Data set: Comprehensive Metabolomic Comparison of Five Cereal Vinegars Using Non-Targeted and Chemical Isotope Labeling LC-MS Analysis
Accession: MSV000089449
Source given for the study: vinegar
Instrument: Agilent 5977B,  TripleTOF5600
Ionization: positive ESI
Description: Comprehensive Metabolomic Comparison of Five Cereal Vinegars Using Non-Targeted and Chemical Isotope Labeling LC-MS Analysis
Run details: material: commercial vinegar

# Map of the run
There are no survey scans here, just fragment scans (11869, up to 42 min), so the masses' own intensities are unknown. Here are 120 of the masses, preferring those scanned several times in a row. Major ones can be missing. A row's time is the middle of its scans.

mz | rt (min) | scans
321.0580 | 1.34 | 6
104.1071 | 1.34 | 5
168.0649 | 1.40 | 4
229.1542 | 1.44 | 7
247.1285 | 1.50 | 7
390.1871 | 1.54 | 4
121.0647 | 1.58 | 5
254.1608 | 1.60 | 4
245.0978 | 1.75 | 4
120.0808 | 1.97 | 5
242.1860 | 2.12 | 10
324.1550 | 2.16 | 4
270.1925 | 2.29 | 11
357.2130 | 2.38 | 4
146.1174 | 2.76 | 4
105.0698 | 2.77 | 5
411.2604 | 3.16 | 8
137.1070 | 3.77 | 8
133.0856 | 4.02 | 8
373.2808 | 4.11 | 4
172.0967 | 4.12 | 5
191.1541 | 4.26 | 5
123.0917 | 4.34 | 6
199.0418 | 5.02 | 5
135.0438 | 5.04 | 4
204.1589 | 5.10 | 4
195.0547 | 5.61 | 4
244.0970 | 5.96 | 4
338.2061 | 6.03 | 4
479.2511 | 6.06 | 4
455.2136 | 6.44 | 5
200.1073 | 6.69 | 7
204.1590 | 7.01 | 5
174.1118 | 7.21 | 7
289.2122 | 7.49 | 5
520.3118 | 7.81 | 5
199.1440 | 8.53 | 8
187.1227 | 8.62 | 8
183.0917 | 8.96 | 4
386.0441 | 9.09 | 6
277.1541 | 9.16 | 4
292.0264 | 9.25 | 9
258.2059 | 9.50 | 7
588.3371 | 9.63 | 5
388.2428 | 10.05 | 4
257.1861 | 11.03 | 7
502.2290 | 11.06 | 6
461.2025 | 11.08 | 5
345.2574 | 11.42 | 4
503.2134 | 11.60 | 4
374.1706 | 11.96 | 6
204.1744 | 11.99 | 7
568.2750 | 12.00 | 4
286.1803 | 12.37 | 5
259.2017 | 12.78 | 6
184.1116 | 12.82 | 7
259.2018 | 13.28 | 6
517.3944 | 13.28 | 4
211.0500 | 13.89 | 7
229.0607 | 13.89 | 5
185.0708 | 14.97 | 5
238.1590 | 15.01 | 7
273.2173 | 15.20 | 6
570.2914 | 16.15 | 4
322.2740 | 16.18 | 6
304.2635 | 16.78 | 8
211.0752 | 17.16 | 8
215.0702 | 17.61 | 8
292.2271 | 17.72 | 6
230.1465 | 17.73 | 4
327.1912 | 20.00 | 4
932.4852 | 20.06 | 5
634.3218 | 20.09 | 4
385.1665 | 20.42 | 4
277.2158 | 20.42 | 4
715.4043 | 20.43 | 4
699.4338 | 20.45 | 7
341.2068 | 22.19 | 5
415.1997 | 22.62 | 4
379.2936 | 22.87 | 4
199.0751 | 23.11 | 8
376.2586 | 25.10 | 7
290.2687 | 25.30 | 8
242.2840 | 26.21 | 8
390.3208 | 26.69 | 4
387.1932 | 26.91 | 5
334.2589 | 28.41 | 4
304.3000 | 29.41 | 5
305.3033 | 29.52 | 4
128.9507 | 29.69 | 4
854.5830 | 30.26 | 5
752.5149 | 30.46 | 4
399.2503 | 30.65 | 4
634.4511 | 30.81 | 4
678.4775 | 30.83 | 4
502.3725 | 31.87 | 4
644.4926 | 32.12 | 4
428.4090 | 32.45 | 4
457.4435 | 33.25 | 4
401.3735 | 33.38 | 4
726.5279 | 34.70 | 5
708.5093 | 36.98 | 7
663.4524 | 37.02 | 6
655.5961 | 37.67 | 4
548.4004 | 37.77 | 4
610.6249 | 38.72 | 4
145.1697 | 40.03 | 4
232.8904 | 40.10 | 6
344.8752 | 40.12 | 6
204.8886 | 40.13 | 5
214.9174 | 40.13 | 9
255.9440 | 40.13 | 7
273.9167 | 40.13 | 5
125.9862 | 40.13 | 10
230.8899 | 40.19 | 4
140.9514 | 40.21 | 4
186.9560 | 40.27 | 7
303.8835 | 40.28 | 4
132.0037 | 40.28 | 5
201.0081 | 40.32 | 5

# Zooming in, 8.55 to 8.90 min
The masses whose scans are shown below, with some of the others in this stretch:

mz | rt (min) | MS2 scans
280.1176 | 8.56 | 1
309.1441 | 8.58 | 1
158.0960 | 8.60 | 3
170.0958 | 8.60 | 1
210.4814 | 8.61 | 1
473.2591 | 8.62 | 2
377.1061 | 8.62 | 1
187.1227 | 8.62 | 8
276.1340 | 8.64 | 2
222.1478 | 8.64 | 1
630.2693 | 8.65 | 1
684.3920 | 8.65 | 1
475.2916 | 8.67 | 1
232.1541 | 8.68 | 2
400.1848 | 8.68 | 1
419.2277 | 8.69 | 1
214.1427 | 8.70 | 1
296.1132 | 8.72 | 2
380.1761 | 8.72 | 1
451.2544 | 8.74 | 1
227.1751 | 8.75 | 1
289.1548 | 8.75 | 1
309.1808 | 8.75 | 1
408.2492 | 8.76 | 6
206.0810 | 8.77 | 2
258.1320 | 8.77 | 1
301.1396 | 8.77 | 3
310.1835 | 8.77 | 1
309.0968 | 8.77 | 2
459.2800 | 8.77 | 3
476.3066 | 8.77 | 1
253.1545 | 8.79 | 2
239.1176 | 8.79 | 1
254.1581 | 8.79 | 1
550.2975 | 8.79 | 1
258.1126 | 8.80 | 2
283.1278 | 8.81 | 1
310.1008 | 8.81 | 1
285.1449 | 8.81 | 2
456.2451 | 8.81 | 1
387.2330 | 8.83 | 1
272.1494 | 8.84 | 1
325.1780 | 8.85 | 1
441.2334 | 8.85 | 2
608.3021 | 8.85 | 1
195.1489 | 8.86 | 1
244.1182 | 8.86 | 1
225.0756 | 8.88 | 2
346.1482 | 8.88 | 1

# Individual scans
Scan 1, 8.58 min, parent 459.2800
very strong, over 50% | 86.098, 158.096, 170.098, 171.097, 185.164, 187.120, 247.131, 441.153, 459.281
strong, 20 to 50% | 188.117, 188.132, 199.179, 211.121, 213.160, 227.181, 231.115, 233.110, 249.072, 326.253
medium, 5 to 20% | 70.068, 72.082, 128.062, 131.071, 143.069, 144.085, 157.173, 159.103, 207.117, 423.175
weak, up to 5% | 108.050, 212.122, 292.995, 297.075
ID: By mass alone: 170.098 C12H12N+, 72.082 C4H10N+. No formula scored well. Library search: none.

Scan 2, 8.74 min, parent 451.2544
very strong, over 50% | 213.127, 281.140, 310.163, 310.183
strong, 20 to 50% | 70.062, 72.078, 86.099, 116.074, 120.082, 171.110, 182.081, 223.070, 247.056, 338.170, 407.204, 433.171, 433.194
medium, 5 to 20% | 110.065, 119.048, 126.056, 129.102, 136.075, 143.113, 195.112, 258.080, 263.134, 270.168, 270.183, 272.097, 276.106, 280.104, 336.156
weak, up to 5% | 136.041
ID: Ion formula probably C22H35N4O6+.
Structure candidates for C22H34N4O6 [M+H]+, most likely first:
  Aspergillide G, CC(N)C(=O)NC(C(=O)NC(C(=O)NC(Cc1ccc(O)cc1)C(=O)O)C(C)C)C(C)C: 10%
  something else: 90%
Annotated peaks:
  338.170 C16H24N3O5+
  336.156 C16H22N3O5+
  281.140 C15H21O5+
  263.134 C9H19N4O5+
  223.070 C10H11N2O4+
  213.127 C15H17O+
  195.112 C10H15N2O2+
  182.081 C9H12NO3+
  136.075 C8H10NO+
  129.102 C6H13N2O+
  126.056 C6H8NO2+
  120.082 C8H10N+
  119.048 C8H7O+

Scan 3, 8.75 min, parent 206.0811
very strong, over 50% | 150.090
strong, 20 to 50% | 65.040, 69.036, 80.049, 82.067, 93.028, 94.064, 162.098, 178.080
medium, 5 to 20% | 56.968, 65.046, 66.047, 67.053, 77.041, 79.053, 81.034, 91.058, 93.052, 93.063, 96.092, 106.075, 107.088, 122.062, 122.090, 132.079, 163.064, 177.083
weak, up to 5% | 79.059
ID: Likely formula C11H11NO3 ([M+H]+, ion C11H12NO3+).
Annotated peaks:
  150.090 C9H12NO+ (C2O2 lost)
  94.064 C6H8N+
  81.034 C5H5O+
  80.049 C5H6N+
  67.053 C5H7+
  65.040 C5H5+

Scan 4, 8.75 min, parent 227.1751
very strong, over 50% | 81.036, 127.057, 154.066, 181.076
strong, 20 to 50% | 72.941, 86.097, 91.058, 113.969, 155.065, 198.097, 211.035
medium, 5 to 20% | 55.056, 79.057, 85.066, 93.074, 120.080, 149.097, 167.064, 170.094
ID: Ion formula probably C12H23N2O2+. This spectrum alone may not be enough to confirm it. Much of the strong signal is not assigned to this ion.

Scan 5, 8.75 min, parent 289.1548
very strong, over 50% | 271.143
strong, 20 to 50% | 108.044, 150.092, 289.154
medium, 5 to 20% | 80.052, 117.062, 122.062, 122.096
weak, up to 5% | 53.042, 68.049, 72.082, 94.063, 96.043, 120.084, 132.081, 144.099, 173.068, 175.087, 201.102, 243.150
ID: Ion formula probably C16H21N2O3+.
Annotated peaks:
  289.154 precursor
  271.143 C16H19N2O2+ (H2O lost)
  150.092 C9H12NO+
  122.096 C8H12N+
  108.044 C6H6NO+

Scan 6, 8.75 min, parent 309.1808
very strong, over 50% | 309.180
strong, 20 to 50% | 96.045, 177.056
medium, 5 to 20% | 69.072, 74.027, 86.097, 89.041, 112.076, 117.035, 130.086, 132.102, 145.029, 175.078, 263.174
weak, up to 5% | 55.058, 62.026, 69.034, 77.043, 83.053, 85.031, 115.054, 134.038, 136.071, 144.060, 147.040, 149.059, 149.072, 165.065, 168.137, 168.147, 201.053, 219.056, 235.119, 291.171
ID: Likely formula C16H24N2O4 ([M+H]+, ion C16H25N2O4+).
Annotated peaks:
  309.180 precursor
  291.171 C16H23N2O3+ (H2O lost)
  263.174 C15H23N2O2+ (CH2O2 lost)
  177.056 C10H9O3+
  168.137 C10H18NO+
  149.059 C9H9O2+
  147.040 C4H7N2O4+
  145.029 C9H5O2+
  132.102 C6H14NO2+
  130.086 C6H12NO2+
  117.035 C8H5O+
  115.054 C9H7+
  112.076 C6H10NO+
  96.045 C5H6NO+
  86.097 C5H12N+
  69.034 C4H5O+

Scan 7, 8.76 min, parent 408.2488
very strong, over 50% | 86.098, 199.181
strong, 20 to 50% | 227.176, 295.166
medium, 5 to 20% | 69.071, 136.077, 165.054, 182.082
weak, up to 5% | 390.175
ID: Tentatively Ile-Ile-Tyr, CCC(C)C(N)C(=O)NC(C(=O)NC(Cc1ccc(O)cc1)C(=O)O)C(C)CC or a related isomer (C21H33N3O5, [M+H]+).
Structure candidates for C21H33N3O5 [M+H]+, most likely first:
  Ile-Ile-Tyr, CCC(C)C(N)C(=O)NC(C(=O)NC(Cc1ccc(O)cc1)C(=O)O)C(C)CC: 9%
  Ile-Leu-Tyr, CCC(C)C(N)C(=O)NC(CC(C)C)C(=O)NC(Cc1ccc(O)cc1)C(=O)O: 8%
  Leu-Leu-Tyr, CC(C)CC(N)C(=O)NC(CC(C)C)C(=O)NC(Cc1ccc(O)cc1)C(=O)O: 6%
  Leu-Ile-Tyr, CCC(C)C(NC(=O)C(N)CC(C)C)C(=O)NC(Cc1ccc(O)cc1)C(=O)O: 6%
  something else: 71%
Annotated peaks:
  295.166 C15H23N2O4+
  227.176 C12H23N2O2+
  199.181 C11H23N2O+
  182.082 C9H12NO3+
  165.054 C9H9O3+
  69.071 C5H9+

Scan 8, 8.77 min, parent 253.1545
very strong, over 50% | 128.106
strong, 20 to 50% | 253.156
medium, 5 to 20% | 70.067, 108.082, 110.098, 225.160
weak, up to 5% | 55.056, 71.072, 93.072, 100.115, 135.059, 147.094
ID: Likely formula C13H20N2O3 ([M+H]+, ion C13H21N2O3+). Likely class: Carboxylic acids and derivatives.
Annotated peaks:
  253.156 precursor
  225.160 C12H21N2O2+ (CO lost)
  128.106 C7H14NO+
  108.082 C7H10N+

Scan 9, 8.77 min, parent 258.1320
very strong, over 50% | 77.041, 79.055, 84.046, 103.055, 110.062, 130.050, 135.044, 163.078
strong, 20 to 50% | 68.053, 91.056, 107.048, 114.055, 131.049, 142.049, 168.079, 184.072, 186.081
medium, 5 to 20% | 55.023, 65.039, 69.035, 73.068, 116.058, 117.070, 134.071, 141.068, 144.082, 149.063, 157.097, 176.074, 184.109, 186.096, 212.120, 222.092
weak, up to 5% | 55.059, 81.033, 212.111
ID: By mass alone: 144.082 C10H10N+, 117.070 C9H9+, 103.055 C8H7+, 79.055 C6H7+, 65.039 C5H5+. No formula scored well. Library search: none.

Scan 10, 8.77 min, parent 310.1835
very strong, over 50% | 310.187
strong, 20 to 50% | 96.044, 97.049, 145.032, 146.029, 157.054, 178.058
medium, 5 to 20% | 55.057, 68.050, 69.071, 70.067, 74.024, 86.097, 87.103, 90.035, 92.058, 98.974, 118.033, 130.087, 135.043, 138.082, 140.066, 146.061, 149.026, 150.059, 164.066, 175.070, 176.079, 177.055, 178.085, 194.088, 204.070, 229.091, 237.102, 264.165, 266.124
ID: Ion formula probably C16H25N2O4+. The selected precursor is its M+1 isotope peak.

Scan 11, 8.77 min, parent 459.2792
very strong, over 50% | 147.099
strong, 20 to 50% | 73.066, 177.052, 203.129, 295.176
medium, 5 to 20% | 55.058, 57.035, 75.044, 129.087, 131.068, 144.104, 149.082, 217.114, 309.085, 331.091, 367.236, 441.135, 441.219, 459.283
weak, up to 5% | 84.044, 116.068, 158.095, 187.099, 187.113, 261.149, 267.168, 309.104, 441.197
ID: The ion is C20H43O11+. Another ion of the same compound would help confirm this. Much of the strong signal is not assigned to this ion.

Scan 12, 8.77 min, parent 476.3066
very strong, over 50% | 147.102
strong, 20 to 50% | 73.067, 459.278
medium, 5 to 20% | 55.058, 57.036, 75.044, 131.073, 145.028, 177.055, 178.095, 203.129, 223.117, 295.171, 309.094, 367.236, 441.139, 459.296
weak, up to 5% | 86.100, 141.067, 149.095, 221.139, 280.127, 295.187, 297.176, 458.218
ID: Likely formula C20H42O11 ([M+NH4]+, ion C20H46NO11+). Likely class: Glycerolipids.
Annotated peaks:
  459.278 C20H43O11+ (NH3 lost)
  367.236 C17H35O8+
  223.117 C9H19O6+
  221.139 C10H21O5+
  203.129 C10H19O4+
  177.055 C10H9O3+
  147.102 C7H15O3+
  145.028 C9H5O2+
  75.044 C3H7O2+

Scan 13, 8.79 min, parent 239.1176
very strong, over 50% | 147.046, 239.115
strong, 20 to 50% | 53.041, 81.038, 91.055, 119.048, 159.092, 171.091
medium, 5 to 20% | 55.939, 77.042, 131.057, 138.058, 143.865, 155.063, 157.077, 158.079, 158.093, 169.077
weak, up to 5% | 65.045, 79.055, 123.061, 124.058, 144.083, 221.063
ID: By mass alone: 91.055 C7H7+, 79.055 C6H7+. Possible markers: 91.055 (benzyl or tropylium). No formula scored well. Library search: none.

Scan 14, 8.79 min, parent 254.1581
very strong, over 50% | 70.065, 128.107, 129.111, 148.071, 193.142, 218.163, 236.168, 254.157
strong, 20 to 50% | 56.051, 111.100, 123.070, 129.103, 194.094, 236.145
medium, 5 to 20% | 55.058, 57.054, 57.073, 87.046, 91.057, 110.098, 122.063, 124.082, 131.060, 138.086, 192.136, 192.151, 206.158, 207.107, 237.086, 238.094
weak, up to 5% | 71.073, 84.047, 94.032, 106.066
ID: Ion formula probably C13H21N2O3+. The selected precursor is its M+1 isotope peak.

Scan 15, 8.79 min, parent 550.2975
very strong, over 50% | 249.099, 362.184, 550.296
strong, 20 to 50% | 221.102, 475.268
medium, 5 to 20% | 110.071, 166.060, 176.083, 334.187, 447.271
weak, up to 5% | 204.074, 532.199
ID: Likely formula C25H39N7O7 ([M+H]+, ion C25H40N7O7+).
Annotated peaks:
  550.296 precursor
  475.268 C23H35N6O5+ (C2H5NO2 lost)
  447.271 C22H35N6O4+
  362.184 C17H24N5O4+
  176.083 C9H10N3O+
  110.071 C5H8N3+

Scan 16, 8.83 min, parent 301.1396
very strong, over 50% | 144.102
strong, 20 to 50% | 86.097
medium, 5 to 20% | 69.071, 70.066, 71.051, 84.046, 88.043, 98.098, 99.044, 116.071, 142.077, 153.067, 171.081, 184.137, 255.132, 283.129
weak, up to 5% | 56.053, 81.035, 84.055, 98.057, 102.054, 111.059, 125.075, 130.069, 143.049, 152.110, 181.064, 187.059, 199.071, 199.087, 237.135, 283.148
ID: Likely formula C13H20N2O6 ([M+H]+, ion C13H21N2O6+).
Structure candidates for C13H20N2O6 [M+H]+, most likely first:
  CCOC(=O)CC(C)C(NC(=O)C1CCC(=O)N1)C(=O)O: 29%
  CCOC(=O)C(C)CC(NC(=O)C1CCC(=O)N1)C(=O)O: 13%
  something else: 58%
Annotated peaks:
  283.129 C13H19N2O5+ (H2O lost)
  255.132 C12H19N2O4+ (CH2O2 lost)
  199.071 C8H11N2O4+
  171.081 C12H11O+
  144.102 C7H14NO2+
  143.049 C10H7O+
  116.071 C5H10NO2+
  99.044 C5H7O2+
  86.097 C5H12N+
  84.046 C4H6NO+
  70.066 C4H8N+
  69.071 C5H9+

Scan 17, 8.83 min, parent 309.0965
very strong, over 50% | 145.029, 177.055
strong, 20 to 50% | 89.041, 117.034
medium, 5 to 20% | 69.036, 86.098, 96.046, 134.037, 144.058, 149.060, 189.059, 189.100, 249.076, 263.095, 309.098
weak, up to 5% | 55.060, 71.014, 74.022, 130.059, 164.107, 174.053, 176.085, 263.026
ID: The ion is C15H17O7+.
Annotated peaks:
  309.098 precursor
  249.076 C13H13O5+ (C2H4O2 lost)
  177.055 C10H9O3+
  149.060 C9H9O2+
  145.029 C9H5O2+
  117.034 C8H5O+

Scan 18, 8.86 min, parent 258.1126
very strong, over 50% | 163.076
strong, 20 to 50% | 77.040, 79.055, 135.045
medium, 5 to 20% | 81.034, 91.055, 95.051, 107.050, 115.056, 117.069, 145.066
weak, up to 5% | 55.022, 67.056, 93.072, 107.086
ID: The ion is C15H16NO3+.
Annotated peaks:
  163.076 C10H11O2+ (C5H5NO lost)
  135.045 C8H7O2+
  117.069 C9H9+
  107.050 C7H7O+
  91.055 C7H7+
  81.034 C5H5O+
  79.055 C6H7+

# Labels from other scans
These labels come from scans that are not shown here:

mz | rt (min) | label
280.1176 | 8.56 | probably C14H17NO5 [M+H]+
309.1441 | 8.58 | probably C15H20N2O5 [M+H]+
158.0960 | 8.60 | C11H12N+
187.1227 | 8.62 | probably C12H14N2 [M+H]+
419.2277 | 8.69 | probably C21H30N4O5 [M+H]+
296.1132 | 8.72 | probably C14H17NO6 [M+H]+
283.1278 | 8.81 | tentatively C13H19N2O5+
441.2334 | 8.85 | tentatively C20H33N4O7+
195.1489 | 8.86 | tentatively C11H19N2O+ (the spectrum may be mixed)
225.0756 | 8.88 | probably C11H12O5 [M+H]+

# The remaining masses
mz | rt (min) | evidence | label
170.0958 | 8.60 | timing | probably [M+H-NH3]+ of the molecule that gives 187.1227 (C12H14N2)
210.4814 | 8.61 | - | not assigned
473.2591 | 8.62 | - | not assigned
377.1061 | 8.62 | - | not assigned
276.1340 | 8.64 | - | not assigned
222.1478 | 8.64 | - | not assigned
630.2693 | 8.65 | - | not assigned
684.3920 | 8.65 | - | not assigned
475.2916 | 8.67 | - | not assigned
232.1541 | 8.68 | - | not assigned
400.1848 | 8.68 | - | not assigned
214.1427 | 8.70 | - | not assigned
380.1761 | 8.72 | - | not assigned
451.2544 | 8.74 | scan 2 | tentatively C22H35N4O6+
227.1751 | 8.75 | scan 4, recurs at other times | tentatively C12H23N2O2+ (the spectrum may be mixed) (perhaps background, or a peak's tail)
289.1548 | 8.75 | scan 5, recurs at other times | tentatively C16H21N2O3+ (perhaps background, or a peak's tail)
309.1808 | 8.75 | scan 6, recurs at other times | probably C16H24N2O4 [M+H]+ (perhaps background, or a peak's tail)
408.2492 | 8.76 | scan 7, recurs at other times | tentatively Ile-Ile-Tyr or an isomer, C21H33N3O5 [M+H]+ (perhaps background, or a peak's tail)
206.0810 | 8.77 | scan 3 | probably C11H11NO3 [M+H]+
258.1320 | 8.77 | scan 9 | not assigned
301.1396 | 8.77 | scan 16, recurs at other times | probably C13H20N2O6 [M+H]+ (perhaps background, or a peak's tail)
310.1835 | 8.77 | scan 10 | perhaps an isotope peak of C16H25N2O4+
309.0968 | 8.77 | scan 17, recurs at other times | C15H17O7+ (perhaps background, or a peak's tail)
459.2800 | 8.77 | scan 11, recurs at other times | probably C20H43O11+ (the spectrum may be mixed) (perhaps background, or a peak's tail)
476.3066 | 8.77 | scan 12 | probably C20H42O11 [M+NH4]+
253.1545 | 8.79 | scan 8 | probably C13H20N2O3 [M+H]+
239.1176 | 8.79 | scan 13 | not assigned
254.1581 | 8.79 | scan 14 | perhaps an isotope peak of C13H21N2O3+
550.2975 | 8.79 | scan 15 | probably C25H39N7O7 [M+H]+
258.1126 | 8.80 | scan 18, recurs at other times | C15H16NO3+ (perhaps background, or a peak's tail)
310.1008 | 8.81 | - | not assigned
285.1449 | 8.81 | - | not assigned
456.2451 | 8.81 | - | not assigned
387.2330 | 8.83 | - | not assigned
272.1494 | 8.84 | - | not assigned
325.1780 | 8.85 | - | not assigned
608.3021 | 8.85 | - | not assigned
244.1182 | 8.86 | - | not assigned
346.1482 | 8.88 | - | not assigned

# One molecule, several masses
- At 8.62 min, 2 masses probably come from one molecule, C12H14N2: 187.1227 [M+H]+ and 170.0958 [M+H-NH3]+.